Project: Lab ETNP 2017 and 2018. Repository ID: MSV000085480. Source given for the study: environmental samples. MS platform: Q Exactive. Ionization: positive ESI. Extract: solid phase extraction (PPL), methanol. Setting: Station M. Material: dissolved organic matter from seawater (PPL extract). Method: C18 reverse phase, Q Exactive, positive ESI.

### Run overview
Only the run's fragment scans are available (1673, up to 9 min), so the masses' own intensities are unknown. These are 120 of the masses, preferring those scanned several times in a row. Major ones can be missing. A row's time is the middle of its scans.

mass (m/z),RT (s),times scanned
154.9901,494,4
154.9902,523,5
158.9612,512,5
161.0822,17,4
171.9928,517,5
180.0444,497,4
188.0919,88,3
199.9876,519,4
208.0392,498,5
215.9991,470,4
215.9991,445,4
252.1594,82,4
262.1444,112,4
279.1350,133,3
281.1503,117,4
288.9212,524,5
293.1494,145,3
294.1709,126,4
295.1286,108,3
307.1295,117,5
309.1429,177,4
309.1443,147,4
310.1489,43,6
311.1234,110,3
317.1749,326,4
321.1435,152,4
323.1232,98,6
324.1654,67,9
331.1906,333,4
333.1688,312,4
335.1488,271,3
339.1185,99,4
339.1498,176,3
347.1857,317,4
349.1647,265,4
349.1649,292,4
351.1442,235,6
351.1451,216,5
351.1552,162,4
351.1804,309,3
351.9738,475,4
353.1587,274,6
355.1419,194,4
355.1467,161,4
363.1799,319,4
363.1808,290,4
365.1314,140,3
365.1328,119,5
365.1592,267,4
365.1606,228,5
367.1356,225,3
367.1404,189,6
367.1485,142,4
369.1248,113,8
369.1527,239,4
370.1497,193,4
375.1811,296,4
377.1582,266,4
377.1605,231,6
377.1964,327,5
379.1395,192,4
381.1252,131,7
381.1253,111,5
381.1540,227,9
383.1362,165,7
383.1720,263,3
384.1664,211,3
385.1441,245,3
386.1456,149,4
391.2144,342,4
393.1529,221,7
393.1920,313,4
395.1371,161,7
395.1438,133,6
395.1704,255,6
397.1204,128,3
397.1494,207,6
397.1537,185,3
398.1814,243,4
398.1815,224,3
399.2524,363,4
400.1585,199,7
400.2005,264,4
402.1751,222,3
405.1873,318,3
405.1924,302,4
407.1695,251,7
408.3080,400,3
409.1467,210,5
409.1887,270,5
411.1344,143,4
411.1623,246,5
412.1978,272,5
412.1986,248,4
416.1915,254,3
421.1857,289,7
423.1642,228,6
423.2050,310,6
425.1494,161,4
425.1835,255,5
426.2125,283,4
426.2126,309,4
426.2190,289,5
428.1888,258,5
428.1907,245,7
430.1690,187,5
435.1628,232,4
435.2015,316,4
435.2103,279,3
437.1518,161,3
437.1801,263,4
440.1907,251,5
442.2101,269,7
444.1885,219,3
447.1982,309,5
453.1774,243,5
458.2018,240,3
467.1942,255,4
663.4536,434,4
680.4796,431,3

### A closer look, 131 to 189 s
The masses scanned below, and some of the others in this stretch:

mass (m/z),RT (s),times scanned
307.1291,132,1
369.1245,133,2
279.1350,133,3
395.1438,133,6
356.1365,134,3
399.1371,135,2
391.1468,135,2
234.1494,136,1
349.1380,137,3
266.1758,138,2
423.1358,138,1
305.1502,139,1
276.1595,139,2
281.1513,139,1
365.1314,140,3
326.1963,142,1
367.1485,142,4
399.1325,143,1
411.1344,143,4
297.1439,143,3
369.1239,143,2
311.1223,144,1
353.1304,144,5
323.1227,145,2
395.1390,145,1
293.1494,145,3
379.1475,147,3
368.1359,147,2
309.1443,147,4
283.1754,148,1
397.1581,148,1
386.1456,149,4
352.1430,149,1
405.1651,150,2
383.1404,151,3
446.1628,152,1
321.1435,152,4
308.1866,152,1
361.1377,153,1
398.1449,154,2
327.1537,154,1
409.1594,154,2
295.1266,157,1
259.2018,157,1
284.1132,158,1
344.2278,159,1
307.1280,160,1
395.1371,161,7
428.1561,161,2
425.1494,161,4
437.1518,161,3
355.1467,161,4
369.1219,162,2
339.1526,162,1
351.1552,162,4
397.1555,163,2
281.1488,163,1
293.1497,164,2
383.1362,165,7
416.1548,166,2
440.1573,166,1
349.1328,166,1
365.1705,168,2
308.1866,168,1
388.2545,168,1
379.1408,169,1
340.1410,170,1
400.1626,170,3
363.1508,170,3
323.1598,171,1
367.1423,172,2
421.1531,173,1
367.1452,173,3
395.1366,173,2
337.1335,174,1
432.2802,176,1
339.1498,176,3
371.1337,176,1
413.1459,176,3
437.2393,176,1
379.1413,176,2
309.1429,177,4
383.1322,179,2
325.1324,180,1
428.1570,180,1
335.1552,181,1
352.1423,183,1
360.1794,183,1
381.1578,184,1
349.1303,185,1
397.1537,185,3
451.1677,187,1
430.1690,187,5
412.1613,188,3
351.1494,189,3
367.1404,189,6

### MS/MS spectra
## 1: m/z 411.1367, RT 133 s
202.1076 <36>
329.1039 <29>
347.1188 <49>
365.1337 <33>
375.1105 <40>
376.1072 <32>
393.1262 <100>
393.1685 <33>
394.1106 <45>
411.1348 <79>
Tentative composition C19H21F2N2O6+.
Fragment ions:
  m/z 411.1348 precursor
  m/z 394.1106 C19H18F2NO6+ (loss of NH3)
  m/z 393.1262 C19H19F2N2O5+ (loss of H2O)
  m/z 375.1105 C19H18FNO6+•
  m/z 347.1188 C15H19F2NO6+•
  m/z 202.1076 C9H16NO4+

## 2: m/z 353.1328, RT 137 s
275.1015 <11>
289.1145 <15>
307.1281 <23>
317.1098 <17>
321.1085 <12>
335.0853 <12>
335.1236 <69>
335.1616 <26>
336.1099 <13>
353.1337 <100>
Tentative composition C16H21N2O7+.
Fragment ions:
  m/z 353.1337 precursor
  m/z 335.1236 C16H19N2O6+ (loss of H2O)
  m/z 321.1085 C15H17N2O6+ (loss of CH4O)
  m/z 307.1281 C15H19N2O5+ (loss of CH2O2)
  m/z 289.1145 C12H19NO7+•

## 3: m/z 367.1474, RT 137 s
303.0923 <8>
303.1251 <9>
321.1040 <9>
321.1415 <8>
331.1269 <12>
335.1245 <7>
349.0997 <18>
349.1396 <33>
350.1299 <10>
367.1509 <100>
Precursor loses 2 H2O to 331.1269, CH2O2 to 321.1415.

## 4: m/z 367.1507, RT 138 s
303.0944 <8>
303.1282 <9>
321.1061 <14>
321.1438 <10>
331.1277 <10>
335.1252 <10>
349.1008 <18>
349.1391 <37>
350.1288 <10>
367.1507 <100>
Composition C17H23N2O7+; not identified further. A better scan would help confirm this.
Fragment ions:
  m/z 367.1507 precursor
  m/z 349.1391 C17H21N2O6+ (loss of H2O)
  m/z 331.1277 C17H19N2O5+ (loss of 2 H2O)
  m/z 321.1438 C16H21N2O5+ (loss of CH2O2)

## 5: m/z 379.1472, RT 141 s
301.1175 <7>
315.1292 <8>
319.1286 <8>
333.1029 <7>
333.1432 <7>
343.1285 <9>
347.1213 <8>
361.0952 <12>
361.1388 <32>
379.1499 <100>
Precursor loses CH4O to 347.1213.

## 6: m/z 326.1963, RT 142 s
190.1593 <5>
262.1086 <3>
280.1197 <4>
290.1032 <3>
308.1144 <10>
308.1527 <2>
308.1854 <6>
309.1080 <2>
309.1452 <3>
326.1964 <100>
Probably not a sample metabolite as such: calcium adduct ion, CaC11H32N3O5+.

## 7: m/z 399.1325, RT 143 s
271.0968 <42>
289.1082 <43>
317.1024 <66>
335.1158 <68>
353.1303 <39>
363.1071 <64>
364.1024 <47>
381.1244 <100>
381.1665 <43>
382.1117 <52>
Precursor loses CH2O2 + H2O to 335.1158.

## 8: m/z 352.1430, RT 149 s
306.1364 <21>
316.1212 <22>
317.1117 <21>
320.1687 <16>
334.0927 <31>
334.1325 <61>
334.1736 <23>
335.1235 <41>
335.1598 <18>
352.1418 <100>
Precursor loses H2O to 334.1325, 2 H2O to 316.1212.

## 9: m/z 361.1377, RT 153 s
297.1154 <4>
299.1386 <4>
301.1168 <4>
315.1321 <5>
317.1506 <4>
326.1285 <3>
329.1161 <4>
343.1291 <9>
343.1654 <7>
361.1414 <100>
Precursor loses CH2O2 to 315.1321, C2H4O2 to 301.1168.

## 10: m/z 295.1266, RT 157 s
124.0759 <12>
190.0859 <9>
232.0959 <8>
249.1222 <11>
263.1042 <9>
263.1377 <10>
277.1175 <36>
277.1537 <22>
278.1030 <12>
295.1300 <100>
Precursor loses CH2O2 to 249.1222. By mass alone: 124.0759 C7H10NO+.

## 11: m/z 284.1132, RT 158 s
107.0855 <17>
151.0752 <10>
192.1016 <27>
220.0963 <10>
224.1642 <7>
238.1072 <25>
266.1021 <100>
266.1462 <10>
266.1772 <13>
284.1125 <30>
Ion C13H18NO6+, likely [M+H]+ of C13H17NO6; structure open.
Fragment ions:
  m/z 284.1125 precursor
  m/z 266.1021 C13H16NO5+ (loss of H2O)
  m/z 238.1072 C12H16NO4+ (loss of CH2O2)
  m/z 220.0963 C12H14NO3+ (loss of CH2O2 + H2O)
  m/z 192.1016 C11H14NO2+ (loss of C2H4O4)
  m/z 151.0752 C9H11O2+ (loss of C4H7NO4)
  m/z 107.0855 C8H11+ (loss of C5H7NO6)

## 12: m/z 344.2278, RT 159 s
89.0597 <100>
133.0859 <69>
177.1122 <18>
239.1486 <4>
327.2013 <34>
heptaethylene glycol, OCCOCCOCCOCCOCCOCCOCCO; C14H30O8, [M+NH4]+. No standard was run. Likely class: Organooxygen compounds.
Ranked candidates for C14H30O8 [M+NH4]+:
  heptaethylene glycol, OCCOCCOCCOCCOCCOCCOCCO (96%)
  none of these (4%)
Fragment ions:
  m/z 327.2013 C14H31O8+ (loss of NH3)
  m/z 239.1486 C10H23O6+ (*OCCOCCOCCOCCOCCO)
  m/z 177.1122 C8H17O4+ (*CCOCCOCCOCCO)
  m/z 133.0859 C6H13O3+ (*CCOCCOCCO)
  m/z 89.0597 C4H9O2+ (*CCOCCO)

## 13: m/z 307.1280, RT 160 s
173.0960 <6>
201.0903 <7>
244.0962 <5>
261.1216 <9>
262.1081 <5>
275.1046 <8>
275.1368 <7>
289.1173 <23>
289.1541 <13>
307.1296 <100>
Composition C15H19N2O5+; not identified further.
Fragment ions:
  m/z 307.1296 precursor
  m/z 289.1173 C15H17N2O4+ (loss of H2O)
  m/z 262.1081 C14H16NO4+ (loss of CH3NO)
  m/z 244.0962 C14H14NO3+ (loss of CH5NO2)
  m/z 201.0903 C13H13O2+ (loss of C2H6N2O3)
  m/z 173.0960 C12H13O+ (loss of C3H6N2O4)

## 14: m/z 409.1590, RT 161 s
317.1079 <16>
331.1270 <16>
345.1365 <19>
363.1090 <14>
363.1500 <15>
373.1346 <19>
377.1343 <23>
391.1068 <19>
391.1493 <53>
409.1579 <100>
Tentative composition C18H20F3N6O2+.
Fragment ions:
  m/z 409.1579 precursor
  m/z 391.1493 C18H18F3N6O+ (loss of H2O)
  m/z 377.1343 C17H16F3N6O+ (loss of CH4O)
  m/z 373.1346 C18H17F2N5O2+•
  m/z 363.1500 C17H19F2N5O2+•
  m/z 317.1079 C15H13F2N5O+•

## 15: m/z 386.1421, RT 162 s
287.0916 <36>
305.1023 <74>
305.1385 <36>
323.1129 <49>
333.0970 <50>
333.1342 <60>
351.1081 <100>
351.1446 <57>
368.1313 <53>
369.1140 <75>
Composition C17H24NO9+; not identified further.
Fragment ions:
  m/z 351.1081 C17H19O8+ (loss of H2O + NH3)
  m/z 333.0970 C17H17O7+ (loss of 2 H2O + NH3)
  m/z 323.1129 C16H19O7+ (loss of CH5NO2)
  m/z 305.1023 C16H17O6+
  m/z 287.0916 C16H15O5+

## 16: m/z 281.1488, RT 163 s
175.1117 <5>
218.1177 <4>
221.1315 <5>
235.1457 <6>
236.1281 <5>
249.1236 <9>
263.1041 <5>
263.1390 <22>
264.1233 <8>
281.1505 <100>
Composition C14H21N2O4+; not identified further.
Fragment ions:
  m/z 281.1505 precursor
  m/z 264.1233 C14H18NO4+ (loss of NH3)
  m/z 263.1390 C14H19N2O3+ (loss of H2O)
  m/z 249.1236 C13H17N2O3+ (loss of CH4O)
  m/z 236.1281 C13H18NO3+ (loss of CH3NO)
  m/z 218.1177 C13H16NO2+ (loss of CH5NO2)
  m/z 175.1117 C12H15O+ (loss of C2H6N2O3)

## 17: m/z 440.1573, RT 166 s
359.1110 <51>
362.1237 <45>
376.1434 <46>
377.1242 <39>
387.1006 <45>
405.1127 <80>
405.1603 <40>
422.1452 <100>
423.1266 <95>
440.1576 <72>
No annotation.

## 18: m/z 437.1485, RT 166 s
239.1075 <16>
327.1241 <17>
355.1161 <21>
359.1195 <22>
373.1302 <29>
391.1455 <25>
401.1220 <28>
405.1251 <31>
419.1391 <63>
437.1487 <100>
Tentative composition C27H21N2O4+. A better scan would help confirm this.
Fragment ions:
  m/z 437.1487 precursor
  m/z 419.1391 C27H19N2O3+ (loss of H2O)
  m/z 405.1251 C26H17N2O3+ (loss of CH4O)
  m/z 391.1455 C26H19N2O2+ (loss of CH2O2)
  m/z 373.1302 C23H19NO4+•
  m/z 239.1075 C16H15O2+ (loss of C11H6N2O2)

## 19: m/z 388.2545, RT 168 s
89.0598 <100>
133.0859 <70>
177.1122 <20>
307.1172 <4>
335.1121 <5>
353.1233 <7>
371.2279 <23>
Likely Octaethylene glycol, OCCOCCOCCOCCOCCOCCOCCOCCO (C16H34O9, [M+NH4]+).
Ranked candidates for C16H34O9 [M+NH4]+:
  Octaethylene glycol, OCCOCCOCCOCCOCCOCCOCCOCCO (88%)
  none of these (12%)
Fragment ions:
  m/z 371.2279 C16H35O9+ (loss of NH3)
  m/z 177.1122 C8H17O4+ (*CCOCCOCCOCCO)
  m/z 133.0859 C6H13O3+ (*CCOCCOCCO)
  m/z 89.0598 C4H9O2+ (*CCOCCO)

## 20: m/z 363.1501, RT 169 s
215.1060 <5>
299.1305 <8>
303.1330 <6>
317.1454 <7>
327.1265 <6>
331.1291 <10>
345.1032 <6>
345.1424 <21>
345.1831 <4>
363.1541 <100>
Precursor loses CH2O2 to 317.1454.

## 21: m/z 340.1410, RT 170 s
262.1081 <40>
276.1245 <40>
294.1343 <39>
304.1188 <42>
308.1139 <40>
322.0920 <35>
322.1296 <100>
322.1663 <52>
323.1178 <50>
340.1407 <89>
Precursor loses H2O to 322.1296, CH4O to 308.1139, CH2O2 + H2O to 276.1245.

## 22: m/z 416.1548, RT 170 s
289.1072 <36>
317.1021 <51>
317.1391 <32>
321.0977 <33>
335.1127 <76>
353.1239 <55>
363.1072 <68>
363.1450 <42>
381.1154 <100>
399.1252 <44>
Ion C18H26NO10+, likely [M+NH4]+ of C18H22O10; structure open.
Fragment ions:
  m/z 363.1072 C18H19O8+ (loss of 2 H2O + NH3)
  m/z 353.1239 C17H21O8+ (loss of CH5NO2)
  m/z 335.1127 C17H19O7+
  m/z 321.0977 C16H17O7+
  m/z 317.1021 C17H17O6+
  m/z 289.1072 C16H17O5+

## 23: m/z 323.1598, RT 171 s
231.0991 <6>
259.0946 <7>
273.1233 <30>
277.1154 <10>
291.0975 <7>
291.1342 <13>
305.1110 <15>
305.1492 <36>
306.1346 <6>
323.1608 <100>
Tentative composition C16H23N2O5+.
Fragment ions:
  m/z 323.1608 precursor
  m/z 306.1346 C16H20NO5+ (loss of NH3)
  m/z 305.1492 C16H21N2O4+ (loss of H2O)
  m/z 291.1342 C15H19N2O4+ (loss of CH4O)
  m/z 273.1233 C15H17N2O3+

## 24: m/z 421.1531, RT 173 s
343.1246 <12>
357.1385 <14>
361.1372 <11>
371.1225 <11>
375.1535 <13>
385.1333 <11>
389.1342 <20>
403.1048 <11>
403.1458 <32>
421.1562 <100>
Precursor loses 2 H2O to 385.1333, CH2O2 + H2O to 357.1385.

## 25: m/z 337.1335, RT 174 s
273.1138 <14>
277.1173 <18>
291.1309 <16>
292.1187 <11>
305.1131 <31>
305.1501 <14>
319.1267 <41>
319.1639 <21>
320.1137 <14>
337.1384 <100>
Unassigned.

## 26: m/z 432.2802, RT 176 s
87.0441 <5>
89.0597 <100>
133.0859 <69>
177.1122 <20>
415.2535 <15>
Likely Nonaethylene glycol, OCCOCCOCCOCCOCCOCCOCCOCCOCCO (C18H38O10, [M+NH4]+).
Ranked candidates for C18H38O10 [M+NH4]+:
  Nonaethylene glycol, OCCOCCOCCOCCOCCOCCOCCOCCOCCO (87%)
  none of these (13%)
Fragment ions:
  m/z 415.2535 C18H39O10+ (loss of NH3)
  m/z 177.1122 C8H17O4+ (*CCOCCOCCOCCO)
  m/z 133.0859 C6H13O3+ (*CCOCCOCCO)
  m/z 89.0597 C4H9O2+ (*CCOCCO)
  m/z 87.0441 C4H7O2+

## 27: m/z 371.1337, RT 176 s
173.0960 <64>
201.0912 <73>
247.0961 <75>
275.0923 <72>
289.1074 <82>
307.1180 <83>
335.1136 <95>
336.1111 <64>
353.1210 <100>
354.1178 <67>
Ion C17H23O9+, likely [M+H]+ of C17H22O9; structure open.
Fragment ions:
  m/z 335.1136 C17H19O7+ (loss of 2 H2O)
  m/z 307.1180 C16H19O6+ (loss of CH2O2 + H2O)
  m/z 289.1074 C16H17O5+
  m/z 275.0923 C15H15O5+
  m/z 247.0961 C14H15O4+ (loss of C3H8O5)
  m/z 201.0912 C13H13O2+ (loss of C4H10O7)
  m/z 173.0960 C12H13O+ (loss of C5H10O8)

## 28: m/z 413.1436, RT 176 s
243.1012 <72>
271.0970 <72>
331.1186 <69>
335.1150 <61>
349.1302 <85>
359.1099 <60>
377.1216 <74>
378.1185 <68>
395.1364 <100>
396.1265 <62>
Ion C19H25O10+, likely [M+H]+ of C19H24O10; structure open.
Fragment ions:
  m/z 331.1186 C18H19O6+
  m/z 271.0970 C16H15O4+
  m/z 243.1012 C15H15O3+ (loss of C4H10O7)

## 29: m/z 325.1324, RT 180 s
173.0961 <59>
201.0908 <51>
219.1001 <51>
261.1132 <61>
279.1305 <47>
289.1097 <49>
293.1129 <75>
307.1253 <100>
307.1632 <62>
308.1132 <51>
Not annotated.

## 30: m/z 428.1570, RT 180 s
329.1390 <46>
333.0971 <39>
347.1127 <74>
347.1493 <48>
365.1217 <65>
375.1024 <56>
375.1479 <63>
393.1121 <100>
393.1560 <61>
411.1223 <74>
Composition C19H26NO10+; not identified further.
Fragment ions:
  m/z 365.1217 C18H21O8+ (loss of CH5NO2)
  m/z 347.1127 C18H19O7+
  m/z 333.0971 C17H17O7+

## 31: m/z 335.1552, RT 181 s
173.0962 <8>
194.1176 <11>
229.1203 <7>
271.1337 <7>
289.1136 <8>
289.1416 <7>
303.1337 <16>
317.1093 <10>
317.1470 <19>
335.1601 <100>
Precursor loses C2H6O to 289.1136.

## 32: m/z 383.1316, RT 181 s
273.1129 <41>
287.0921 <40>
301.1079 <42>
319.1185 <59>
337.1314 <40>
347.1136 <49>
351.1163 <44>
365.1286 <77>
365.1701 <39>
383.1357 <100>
Ion C18H23O9+, likely [M+H]+ of C18H22O9; structure open.
Fragment ions:
  m/z 383.1357 precursor
  m/z 347.1136 C18H19O7+ (loss of 2 H2O)
  m/z 319.1185 C17H19O6+ (loss of CH2O2 + H2O)
  m/z 301.1079 C17H17O5+
  m/z 287.0921 C16H15O5+
  m/z 273.1129 C16H17O4+ (loss of C2H6O5)

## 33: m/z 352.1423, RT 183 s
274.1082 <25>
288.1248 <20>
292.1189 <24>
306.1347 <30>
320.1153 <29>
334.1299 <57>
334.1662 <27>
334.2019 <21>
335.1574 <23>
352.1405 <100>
Precursor loses CH4O to 320.1153.

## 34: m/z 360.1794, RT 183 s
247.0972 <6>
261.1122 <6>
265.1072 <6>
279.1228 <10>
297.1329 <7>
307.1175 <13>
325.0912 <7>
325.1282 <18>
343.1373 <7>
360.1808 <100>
No confident match or formula.

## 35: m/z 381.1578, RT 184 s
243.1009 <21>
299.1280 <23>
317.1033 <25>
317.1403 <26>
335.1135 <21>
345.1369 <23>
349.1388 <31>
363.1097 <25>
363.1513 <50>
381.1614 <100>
Probably not a sample metabolite as such: calcium adduct ion, CaC15H32NO5Cl+.

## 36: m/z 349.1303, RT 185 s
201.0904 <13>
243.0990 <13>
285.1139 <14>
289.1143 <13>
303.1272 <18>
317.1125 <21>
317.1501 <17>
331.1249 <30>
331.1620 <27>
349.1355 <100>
Precursor loses CH2O2 + H2O to 285.1139.

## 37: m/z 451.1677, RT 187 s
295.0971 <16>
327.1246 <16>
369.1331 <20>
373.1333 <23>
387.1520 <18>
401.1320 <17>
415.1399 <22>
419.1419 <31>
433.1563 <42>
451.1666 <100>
Tentative composition C25H27N2O4S+.
Fragment ions:
  m/z 451.1666 precursor
  m/z 419.1419 C24H23N2O3S+ (loss of CH4O)
  m/z 401.1320 C24H21N2O2S+
  m/z 387.1520 C24H23N2OS+ (loss of CH2O2 + H2O)
  m/z 373.1333 C20H23NO4S+•
  m/z 327.1246 C22H17NO2+•
  m/z 295.0971 C18H15O4+ (loss of C7H12N2S)

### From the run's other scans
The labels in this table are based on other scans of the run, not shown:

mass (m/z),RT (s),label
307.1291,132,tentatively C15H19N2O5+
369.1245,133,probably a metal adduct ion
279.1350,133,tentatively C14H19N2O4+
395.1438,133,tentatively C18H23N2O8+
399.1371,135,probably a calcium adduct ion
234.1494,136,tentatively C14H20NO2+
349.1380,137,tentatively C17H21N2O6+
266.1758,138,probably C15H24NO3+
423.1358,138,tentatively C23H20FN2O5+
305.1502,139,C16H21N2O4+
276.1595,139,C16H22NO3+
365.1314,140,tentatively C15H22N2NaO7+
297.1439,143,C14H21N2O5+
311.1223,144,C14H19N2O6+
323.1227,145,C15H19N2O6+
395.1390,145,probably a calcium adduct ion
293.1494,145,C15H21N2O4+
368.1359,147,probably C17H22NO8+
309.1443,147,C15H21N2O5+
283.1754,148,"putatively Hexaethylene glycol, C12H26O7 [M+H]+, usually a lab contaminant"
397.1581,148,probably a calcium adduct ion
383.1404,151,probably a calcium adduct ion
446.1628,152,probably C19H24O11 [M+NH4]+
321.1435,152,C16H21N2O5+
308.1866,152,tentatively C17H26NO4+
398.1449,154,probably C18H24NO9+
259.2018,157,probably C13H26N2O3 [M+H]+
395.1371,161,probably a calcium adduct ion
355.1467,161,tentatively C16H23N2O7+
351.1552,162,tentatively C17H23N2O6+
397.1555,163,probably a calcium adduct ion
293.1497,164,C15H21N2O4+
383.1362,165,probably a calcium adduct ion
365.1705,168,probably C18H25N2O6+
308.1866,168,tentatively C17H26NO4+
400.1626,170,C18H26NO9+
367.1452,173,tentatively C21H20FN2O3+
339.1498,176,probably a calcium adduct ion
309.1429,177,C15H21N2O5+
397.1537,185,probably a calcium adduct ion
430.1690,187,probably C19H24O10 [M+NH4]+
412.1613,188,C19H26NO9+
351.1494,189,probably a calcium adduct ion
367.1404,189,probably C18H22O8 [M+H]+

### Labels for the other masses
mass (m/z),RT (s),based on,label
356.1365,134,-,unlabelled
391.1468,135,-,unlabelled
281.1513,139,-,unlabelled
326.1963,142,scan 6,probably a calcium adduct ion
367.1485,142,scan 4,probably C17H23N2O7+
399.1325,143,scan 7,unlabelled
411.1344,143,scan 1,tentatively C19H21F2N2O6+
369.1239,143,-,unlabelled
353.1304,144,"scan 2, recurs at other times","tentatively C16H21N2O7+ (perhaps background, or a peak's tail)"
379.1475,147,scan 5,unlabelled
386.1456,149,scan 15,C17H24NO9+
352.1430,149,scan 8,unlabelled
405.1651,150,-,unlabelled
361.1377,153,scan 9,unlabelled
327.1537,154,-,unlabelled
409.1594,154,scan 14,tentatively C18H20F3N6O2+
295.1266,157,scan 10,unlabelled
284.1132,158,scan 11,probably C13H17NO6 [M+H]+
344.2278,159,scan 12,"heptaethylene glycol, C14H30O8 [M+NH4]+, usually a lab contaminant"
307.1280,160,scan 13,C15H19N2O5+
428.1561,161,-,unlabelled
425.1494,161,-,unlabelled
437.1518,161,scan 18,tentatively C27H21N2O4+
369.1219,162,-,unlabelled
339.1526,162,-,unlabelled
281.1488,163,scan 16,C14H21N2O4+
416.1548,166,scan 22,probably C18H22O10 [M+NH4]+
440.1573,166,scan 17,unlabelled
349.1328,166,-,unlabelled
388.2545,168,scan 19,"likely Octaethylene glycol, C16H34O9 [M+NH4]+, usually a lab contaminant"
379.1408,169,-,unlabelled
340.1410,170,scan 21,unlabelled
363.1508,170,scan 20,unlabelled
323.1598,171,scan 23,tentatively C16H23N2O5+
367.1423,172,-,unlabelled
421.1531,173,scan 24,unlabelled
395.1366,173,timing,probably [M+H-H2O]+ of the molecule that gives 413.1459 (C19H24O10)
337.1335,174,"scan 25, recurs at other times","unlabelled (perhaps background, or a peak's tail)"
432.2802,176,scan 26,"likely Nonaethylene glycol, C18H38O10 [M+NH4]+, usually a lab contaminant"
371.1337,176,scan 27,probably C17H22O9 [M+H]+
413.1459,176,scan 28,probably C19H24O10 [M+H]+
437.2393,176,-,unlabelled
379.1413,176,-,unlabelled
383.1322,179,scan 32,probably C18H22O9 [M+H]+
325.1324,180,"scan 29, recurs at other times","unlabelled (perhaps background, or a peak's tail)"
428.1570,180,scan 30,C19H26NO10+
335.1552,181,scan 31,unlabelled
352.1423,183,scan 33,unlabelled
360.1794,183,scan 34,unlabelled
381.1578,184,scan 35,probably a calcium adduct ion
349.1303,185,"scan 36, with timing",probably [M+H-H2O]+ of the molecule that gives 367.1404 (C18H22O8)
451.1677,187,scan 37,tentatively C25H27N2O4S+

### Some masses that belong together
- At 176 s, 2 masses probably come from one molecule, C19H24O10: 413.1459 [M+H]+ and 395.1366 [M+H-H2O]+.
- At 189 s, 2 masses probably come from one molecule, C18H22O8: 367.1404 [M+H]+ and 349.1303 [M+H-H2O]+.